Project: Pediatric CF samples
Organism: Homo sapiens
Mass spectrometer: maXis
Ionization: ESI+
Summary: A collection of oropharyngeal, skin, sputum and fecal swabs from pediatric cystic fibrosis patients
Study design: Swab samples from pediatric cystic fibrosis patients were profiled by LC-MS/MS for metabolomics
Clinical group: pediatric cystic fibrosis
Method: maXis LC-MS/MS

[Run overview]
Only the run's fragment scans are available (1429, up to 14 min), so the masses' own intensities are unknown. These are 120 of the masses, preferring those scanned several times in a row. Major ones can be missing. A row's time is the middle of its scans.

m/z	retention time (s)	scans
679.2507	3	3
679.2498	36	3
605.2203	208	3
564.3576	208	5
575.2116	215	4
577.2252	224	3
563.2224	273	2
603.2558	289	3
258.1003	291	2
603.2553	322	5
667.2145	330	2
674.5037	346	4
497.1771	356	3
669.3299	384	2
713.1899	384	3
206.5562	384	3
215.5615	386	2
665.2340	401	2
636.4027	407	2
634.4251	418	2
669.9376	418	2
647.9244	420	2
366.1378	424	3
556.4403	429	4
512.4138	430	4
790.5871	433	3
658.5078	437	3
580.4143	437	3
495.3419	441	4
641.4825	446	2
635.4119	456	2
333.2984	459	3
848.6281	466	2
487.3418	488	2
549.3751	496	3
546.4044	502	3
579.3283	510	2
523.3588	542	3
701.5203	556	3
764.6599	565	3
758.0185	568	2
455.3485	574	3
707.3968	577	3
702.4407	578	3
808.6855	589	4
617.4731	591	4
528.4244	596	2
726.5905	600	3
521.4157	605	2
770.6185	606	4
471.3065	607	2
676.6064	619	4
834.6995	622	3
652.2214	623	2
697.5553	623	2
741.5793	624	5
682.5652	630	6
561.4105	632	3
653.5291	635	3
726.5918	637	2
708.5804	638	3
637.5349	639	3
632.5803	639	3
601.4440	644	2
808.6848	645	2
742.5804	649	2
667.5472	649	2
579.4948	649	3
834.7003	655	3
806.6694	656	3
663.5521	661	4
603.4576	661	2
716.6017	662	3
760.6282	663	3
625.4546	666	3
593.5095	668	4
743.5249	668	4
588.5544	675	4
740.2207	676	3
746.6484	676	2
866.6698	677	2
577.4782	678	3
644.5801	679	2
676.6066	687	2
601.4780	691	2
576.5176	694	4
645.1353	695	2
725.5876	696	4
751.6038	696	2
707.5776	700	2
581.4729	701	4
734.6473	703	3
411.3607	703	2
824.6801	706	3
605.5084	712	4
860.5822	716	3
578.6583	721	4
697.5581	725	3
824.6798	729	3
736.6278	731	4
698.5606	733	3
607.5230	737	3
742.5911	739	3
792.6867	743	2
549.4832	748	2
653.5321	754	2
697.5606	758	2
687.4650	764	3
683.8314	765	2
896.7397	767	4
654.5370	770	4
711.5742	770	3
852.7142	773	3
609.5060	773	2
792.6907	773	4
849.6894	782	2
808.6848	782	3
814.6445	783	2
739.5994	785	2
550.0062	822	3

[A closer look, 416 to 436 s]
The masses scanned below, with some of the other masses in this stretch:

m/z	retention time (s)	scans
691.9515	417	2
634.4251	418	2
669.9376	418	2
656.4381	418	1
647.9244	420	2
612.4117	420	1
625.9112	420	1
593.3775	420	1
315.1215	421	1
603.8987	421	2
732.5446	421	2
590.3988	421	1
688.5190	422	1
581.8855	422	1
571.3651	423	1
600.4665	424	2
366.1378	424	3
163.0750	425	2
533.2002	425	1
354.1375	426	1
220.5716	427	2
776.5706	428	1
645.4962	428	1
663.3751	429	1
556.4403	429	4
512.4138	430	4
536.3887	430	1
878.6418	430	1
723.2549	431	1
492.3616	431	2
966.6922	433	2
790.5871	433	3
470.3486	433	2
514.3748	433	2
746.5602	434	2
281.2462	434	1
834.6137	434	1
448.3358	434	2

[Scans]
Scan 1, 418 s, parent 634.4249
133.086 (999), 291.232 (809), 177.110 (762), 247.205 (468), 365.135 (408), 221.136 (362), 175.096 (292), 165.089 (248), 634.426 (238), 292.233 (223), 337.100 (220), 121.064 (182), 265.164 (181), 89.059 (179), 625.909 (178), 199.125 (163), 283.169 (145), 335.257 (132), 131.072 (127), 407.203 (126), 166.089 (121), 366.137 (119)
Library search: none. Formula: undetermined. Small ions: 133.086 C6H13O3+, 89.059 C4H9O2+.

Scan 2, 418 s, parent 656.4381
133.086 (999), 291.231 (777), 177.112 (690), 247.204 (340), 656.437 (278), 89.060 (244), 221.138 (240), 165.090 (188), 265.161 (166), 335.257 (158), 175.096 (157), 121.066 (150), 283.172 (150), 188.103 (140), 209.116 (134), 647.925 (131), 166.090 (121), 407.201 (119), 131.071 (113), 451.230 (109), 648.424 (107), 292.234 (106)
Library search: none. Formula: undetermined. Small ions: 133.086 C6H13O3+, 131.071 C6H11O3+, 89.060 C4H9O2+.

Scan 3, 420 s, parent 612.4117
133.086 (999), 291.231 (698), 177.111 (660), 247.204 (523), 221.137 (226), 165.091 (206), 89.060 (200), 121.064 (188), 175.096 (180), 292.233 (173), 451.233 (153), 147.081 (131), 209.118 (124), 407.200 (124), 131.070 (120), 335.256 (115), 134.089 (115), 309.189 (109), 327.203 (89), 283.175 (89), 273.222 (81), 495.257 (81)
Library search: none. Formula: undetermined. Small ions: 165.091 C10H13O2+, 133.086 C6H13O3+.

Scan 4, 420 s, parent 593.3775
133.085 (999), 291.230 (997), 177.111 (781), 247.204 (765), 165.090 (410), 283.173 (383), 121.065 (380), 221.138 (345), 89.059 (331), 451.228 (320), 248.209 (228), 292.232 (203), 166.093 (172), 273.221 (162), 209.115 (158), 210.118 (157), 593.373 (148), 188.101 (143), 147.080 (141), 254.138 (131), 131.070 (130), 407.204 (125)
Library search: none. Formula: undetermined. Small ions: 131.070 C6H11O3+, 121.065 C8H9O+, 89.059 C4H9O2+.

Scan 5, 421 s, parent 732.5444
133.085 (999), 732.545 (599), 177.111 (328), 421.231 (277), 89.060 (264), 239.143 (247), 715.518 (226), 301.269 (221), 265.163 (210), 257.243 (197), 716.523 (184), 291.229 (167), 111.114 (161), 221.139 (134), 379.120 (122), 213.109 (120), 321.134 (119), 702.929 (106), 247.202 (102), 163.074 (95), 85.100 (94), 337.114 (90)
Ion C36H78NO13+, likely [M+NH4]+ of C36H74O13; structure open.
Possible structures for C36H74O13 [M+NH4]+ (probability):
45% CCCCCCCCCCCCOCCOCCOCCOCCOCCOCCOCCOCCOCCOCCOCCOCCO
4% CCCCCCCCOCCOCCOCCOCCOCCOCCOCCOCCOCCOCCOCCOCCOCCCC
3% CCCCCCOCCOCCOCCOCCOCCOCCOCCOCCOCCOCCOCCOCCOCCCCCC
3% CCCCCCCOCCOCCOCCOCCOCCOCCOCCOCCOCCOCCOCCOCCOCCCCC
45% not listed
Peak formulas, by exact mass:
732.545 C36H78NO13+ (precursor)
715.518 C36H75O13+
321.134 C17H21O6+
265.163 C12H25O6+
239.143 C17H19O+
177.111 C8H17O4+
133.085 C6H13O3+
89.060 C4H9O2+
85.100 C6H13+

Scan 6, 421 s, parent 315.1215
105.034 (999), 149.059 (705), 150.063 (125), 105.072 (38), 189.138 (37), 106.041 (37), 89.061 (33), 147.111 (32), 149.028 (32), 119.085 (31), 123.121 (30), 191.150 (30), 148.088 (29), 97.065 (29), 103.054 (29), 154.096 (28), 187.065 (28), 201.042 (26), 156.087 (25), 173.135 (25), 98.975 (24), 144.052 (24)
[M+H]+ of C18H18O5; probably Diethylene glycol dibenzoate, O=C(OCCOCCOC(=O)c1ccccc1)c1ccccc1 or a near isomer. Class: Benzene and substituted derivatives.
Possible structures for C18H18O5 [M+H]+ (probability):
35% Diethylene glycol dibenzoate, O=C(OCCOCCOC(=O)c1ccccc1)c1ccccc1
65% not listed
Peak formulas, by exact mass:
149.059 C9H9O2+
105.034 C7H5O+

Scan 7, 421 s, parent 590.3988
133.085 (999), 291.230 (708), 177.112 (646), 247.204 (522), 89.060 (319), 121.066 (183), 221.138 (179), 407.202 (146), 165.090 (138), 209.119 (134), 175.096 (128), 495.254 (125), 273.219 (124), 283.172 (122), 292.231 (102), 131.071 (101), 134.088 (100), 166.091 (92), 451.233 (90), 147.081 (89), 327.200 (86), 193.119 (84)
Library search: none. Formula candidates: C29H56N3O9+, score 0.26. Small ions: 89.060 C4H9O2+.

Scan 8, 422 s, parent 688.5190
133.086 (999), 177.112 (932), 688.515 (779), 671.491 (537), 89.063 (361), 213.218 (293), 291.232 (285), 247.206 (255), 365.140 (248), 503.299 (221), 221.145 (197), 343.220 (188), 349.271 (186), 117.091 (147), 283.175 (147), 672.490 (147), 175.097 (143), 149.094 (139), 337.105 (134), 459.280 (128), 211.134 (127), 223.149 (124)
Ion C34H74NO12+, likely [M+NH4]+ of C34H70O12; structure open. Class: Organooxygen compounds.
Possible structures for C34H70O12 [M+NH4]+ (probability):
19% CCCCCCCCCCCCOCCOCCOCCOCCOCCOCCOCCOCCOCCOCCOCCO
81% not listed
Peak formulas, by exact mass:
688.515 C34H74NO12+ (precursor)
672.490 C33H70NO12+
671.491 C34H71O12+
459.280 C20H43O11+
349.271 C22H37O3+
291.232 C19H31O2+
283.175 C12H27O7+
247.206 C17H27O+
211.134 C15H17N+•
177.112 C8H17O4+
175.097 C8H15O4+
133.086 C6H13O3+
117.091 C6H13O2+

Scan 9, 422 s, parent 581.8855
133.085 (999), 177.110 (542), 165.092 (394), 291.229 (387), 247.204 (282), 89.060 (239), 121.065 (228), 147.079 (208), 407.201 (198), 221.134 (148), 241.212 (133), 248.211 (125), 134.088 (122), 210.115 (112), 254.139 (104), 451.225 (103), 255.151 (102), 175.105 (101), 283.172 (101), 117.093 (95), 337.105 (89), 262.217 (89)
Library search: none. Formula: undetermined. Small ions: 89.060 C4H9O2+.

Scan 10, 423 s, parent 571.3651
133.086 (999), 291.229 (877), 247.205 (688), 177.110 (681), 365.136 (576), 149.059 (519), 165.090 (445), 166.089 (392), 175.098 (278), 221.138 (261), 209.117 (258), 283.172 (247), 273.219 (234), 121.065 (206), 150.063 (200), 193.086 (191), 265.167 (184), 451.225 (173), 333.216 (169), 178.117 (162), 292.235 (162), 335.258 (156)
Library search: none. Formula: undetermined. Small ions: 121.065 C8H9O+.

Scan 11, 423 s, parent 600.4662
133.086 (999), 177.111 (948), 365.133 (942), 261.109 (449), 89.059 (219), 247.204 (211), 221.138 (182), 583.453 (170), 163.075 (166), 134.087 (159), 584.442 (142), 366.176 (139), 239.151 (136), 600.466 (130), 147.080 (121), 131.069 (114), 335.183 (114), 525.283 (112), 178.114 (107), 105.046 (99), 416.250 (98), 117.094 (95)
[M+NH4]+ of C30H62O10; a weak lead is Polidocanol, CCCCCCCCCCCCOCCOCCOCCOCCOCCOCCOCCOCCOCCO or something close to it. Class: Organooxygen compounds.
Peak formulas, by exact mass:
600.466 C30H66NO10+ (precursor)
416.250 C17H38NO10+
247.204 C17H27O+
239.151 C13H21NO3+•
221.138 C10H21O5+
177.111 C8H17O4+
163.075 C10H11O2+
147.080 C10H11O+
133.086 C6H13O3+
89.059 C4H9O2+

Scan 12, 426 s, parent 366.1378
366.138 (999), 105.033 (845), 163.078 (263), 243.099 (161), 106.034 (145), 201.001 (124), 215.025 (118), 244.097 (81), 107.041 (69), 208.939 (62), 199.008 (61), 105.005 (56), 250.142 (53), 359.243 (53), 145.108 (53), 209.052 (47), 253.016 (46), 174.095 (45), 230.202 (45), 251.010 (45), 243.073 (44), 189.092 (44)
Ion formula probably C14H24NO10+. May be an in-source fragment.
Peak formulas, by exact mass:
366.138 C14H24NO10+ (precursor)
105.033 C7H5O+

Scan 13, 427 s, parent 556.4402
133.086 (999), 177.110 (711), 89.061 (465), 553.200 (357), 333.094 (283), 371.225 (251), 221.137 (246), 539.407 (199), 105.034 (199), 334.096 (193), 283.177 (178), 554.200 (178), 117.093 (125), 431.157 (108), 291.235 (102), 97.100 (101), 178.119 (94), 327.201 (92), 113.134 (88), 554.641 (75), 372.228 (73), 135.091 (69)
Ion C28H62NO9+, likely [M+NH4]+ of C28H58O9; structure open. Some main peaks are unassigned, so the spectrum may be mixed.

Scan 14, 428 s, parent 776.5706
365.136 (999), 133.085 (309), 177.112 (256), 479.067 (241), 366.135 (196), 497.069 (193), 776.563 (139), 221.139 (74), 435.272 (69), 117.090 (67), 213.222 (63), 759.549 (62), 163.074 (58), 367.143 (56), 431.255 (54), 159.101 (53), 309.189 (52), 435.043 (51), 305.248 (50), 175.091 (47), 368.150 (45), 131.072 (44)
Ion formula probably C38H82NO14+. A better scan would help confirm this.

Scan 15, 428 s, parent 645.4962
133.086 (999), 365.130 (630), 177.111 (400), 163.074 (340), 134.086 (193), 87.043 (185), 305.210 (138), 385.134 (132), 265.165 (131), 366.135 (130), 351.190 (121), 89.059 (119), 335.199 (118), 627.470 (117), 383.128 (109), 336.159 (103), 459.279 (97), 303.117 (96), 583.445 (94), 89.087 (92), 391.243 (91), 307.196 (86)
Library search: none. Formula: undetermined. Small ions: 133.086 C6H13O3+, 87.043 C4H7O2+.

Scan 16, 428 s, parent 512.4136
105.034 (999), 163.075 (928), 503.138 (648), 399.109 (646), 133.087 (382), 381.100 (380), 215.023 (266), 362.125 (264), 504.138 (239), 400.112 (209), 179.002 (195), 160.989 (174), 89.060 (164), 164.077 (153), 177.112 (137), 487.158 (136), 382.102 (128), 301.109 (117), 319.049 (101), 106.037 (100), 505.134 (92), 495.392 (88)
Ion C26H58NO8+, likely [M+NH4]+ of C26H54O8; structure open. Some main peaks are unassigned, so the spectrum may be mixed.

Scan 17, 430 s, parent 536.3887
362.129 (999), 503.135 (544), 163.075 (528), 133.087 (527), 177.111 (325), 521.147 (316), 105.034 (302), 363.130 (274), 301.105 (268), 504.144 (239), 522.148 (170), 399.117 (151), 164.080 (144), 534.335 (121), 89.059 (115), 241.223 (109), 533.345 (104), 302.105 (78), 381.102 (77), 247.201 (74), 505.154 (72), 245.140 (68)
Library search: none. Formula: undetermined. Small ions: 89.059 C4H9O2+.

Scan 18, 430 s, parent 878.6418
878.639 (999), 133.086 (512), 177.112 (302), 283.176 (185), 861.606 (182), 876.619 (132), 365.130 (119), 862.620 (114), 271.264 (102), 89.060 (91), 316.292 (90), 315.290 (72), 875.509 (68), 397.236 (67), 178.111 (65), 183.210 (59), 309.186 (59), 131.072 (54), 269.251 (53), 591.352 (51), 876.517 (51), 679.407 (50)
Ion formula probably C43H92NO16+. A better scan would help confirm this.
Peak formulas, by exact mass:
878.639 C43H92NO16+ (precursor)
679.407 C30H63O16+
397.236 C25H33O4+
315.290 C22H37N+•
283.176 C15H25NO4+•
183.210 C13H27+
177.112 C8H17O4+
133.086 C6H13O3+
89.060 C4H9O2+

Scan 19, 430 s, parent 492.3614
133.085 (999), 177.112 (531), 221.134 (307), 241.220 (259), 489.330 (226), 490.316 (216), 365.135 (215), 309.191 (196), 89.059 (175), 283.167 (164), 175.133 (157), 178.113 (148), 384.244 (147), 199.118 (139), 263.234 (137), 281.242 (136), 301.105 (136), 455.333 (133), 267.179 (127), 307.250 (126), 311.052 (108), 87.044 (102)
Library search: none. Formula: undetermined. Small ions: 87.044 C4H7O2+.

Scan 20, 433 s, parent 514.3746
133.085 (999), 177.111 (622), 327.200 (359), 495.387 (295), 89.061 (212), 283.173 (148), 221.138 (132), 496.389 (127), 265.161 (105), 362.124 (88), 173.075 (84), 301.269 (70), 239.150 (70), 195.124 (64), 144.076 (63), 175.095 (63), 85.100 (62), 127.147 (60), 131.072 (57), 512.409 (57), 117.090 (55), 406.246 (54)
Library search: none. Formula: undetermined. Small ions: 144.076 C5H10N3O2+, 127.147 C9H19+, 85.100 C6H13+.

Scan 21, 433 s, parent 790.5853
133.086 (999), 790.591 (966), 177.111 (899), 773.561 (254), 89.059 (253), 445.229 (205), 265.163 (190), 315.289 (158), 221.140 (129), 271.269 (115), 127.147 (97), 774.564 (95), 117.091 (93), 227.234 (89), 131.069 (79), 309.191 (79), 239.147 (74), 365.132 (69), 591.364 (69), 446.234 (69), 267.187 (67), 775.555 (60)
Ion formula probably C39H84NO14+.
Possible structures for C39H80O14 [M+NH4]+ (probability):
21% CCCCCCCCCCCCCOCCOCCOCCOCCOCCOCCOCCOCCOCCOCCOCCOCCOCCO
4% CC(C)CCCCCCCCCCOCCOCCOCCOCCOCCOCCOCCOCCOCCOCCOCCOCCOCCO
75% not listed
Peak formulas, by exact mass:
790.591 C39H84NO14+ (precursor)
773.561 C39H81O14+
315.289 C19H39O3+
309.191 C14H29O7+
265.163 C12H25O6+
221.140 C13H19NO2+•
177.111 C8H17O4+
133.086 C6H13O3+
127.147 C9H19+
117.091 C6H13O2+
89.059 C4H9O2+

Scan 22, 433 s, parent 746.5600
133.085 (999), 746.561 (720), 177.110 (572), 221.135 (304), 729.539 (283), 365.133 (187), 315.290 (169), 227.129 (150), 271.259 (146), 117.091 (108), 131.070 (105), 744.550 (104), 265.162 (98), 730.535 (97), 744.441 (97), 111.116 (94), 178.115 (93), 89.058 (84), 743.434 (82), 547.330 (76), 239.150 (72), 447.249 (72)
Ion formula probably C37H80NO13+. A better scan would help confirm this.

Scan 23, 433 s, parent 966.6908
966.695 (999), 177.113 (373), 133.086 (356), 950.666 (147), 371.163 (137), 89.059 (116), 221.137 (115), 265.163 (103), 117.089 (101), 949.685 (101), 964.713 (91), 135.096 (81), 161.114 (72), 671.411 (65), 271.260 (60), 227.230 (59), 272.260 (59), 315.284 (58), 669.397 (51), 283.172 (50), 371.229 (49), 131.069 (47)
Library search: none. Formula: undetermined. Small ions: 133.086 C6H13O3+, 89.059 C4H9O2+.

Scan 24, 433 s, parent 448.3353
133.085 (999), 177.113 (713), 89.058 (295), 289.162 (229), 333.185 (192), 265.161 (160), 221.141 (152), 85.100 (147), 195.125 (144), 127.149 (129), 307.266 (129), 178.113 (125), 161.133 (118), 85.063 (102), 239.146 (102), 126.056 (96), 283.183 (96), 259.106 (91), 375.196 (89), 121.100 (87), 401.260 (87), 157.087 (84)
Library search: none. Formula: undetermined. Small ions: 121.100 C9H13+, 85.100 C6H13+.

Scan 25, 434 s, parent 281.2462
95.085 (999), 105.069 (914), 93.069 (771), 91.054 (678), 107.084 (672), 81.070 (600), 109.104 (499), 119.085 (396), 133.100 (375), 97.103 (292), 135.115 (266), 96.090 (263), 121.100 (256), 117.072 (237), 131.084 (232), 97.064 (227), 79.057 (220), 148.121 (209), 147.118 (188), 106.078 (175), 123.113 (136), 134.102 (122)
A weak lead: FA 18:2, C18H32O2, [M+H]+.
Peak formulas, by exact mass:
133.100 C10H13+
131.084 C10H11+
121.100 C9H13+
119.085 C9H11+
107.084 C8H11+
106.078 C8H10+•
105.069 C8H9+
97.064 C6H9O+
95.085 C7H11+
93.069 C7H9+
91.054 C7H7+
81.070 C6H9+

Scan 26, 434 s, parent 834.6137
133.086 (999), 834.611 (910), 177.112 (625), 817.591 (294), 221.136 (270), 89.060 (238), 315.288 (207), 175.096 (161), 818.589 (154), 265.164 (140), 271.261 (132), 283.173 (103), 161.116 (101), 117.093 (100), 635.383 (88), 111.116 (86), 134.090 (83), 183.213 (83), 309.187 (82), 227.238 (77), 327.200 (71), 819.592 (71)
Ion formula probably C41H88NO15+.
Possible structures for C41H84O15 [M+NH4]+ (probability):
33% CCCCCCCCCCCCCOCCOCCOCCOCCOCCOCCOCCOCCOCCOCCOCCOCCOCCOCCO
8% CC(C)CCCCCCCCCCOCCOCCOCCOCCOCCOCCOCCOCCOCCOCCOCCOCCOCCOCCO
59% not listed
Peak formulas, by exact mass:
834.611 C41H88NO15+ (precursor)
635.383 C28H59O15+
327.200 C14H31O8+
315.288 C19H39O3+
283.173 C12H27O7+
271.261 C17H35O2+
265.164 C12H25O6+
177.112 C8H17O4+
175.096 C8H15O4+
161.116 C8H17O3+
133.086 C6H13O3+
111.116 C8H15+
89.060 C4H9O2+

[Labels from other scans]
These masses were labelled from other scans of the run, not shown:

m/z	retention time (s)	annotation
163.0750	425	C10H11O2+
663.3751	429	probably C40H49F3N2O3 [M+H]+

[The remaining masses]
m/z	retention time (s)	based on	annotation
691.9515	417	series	likely an ethoxylated polymer, in a series with steps of C2H4O
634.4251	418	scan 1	unknown
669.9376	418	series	likely an ethoxylated polymer, in a series with steps of C2H4O
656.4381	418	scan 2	unknown
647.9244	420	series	likely an ethoxylated polymer, in a series with steps of C2H4O
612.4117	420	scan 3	unknown
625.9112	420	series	likely an ethoxylated polymer, in a series with steps of C2H4O
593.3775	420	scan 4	unknown
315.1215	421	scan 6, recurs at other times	likely Diethylene glycol dibenzoate or an isomer, C18H18O5 [M+H]+, usually a lab contaminant (perhaps background, or a peak's tail)
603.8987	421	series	likely an ethoxylated polymer, in a series with steps of C2H4O
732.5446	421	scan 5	probably C36H74O13 [M+NH4]+
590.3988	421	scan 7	unknown
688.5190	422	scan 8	probably C34H70O12 [M+NH4]+
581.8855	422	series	likely an ethoxylated polymer, in a series with steps of C2H4O
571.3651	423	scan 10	unknown
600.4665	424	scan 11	tentatively Polidocanol or an isomer, C30H62O10 [M+NH4]+, usually a lab contaminant
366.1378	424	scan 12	tentatively C14H24NO10+
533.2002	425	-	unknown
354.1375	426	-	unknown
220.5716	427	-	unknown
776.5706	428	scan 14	tentatively C38H82NO14+
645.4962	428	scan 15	unknown
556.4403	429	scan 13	probably C28H58O9 [M+NH4]+ (the spectrum may be mixed)
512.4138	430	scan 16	probably C26H54O8 [M+NH4]+ (the spectrum may be mixed)
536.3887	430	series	likely an ethoxylated polymer, in a series with steps of C2H4O
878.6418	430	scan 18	tentatively C43H92NO16+
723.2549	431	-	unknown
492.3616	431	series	likely an ethoxylated polymer, in a series with steps of C2H4O
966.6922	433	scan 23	unknown
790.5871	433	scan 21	tentatively C39H84NO14+
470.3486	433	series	likely an ethoxylated polymer, in a series with steps of C2H4O
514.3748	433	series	likely an ethoxylated polymer, in a series with steps of C2H4O
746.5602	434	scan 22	tentatively C37H80NO13+
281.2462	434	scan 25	tentatively FA 18:2, C18H32O2 [M+H]+
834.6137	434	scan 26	tentatively C41H88NO15+
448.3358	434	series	likely an ethoxylated polymer, in a series with steps of C2H4O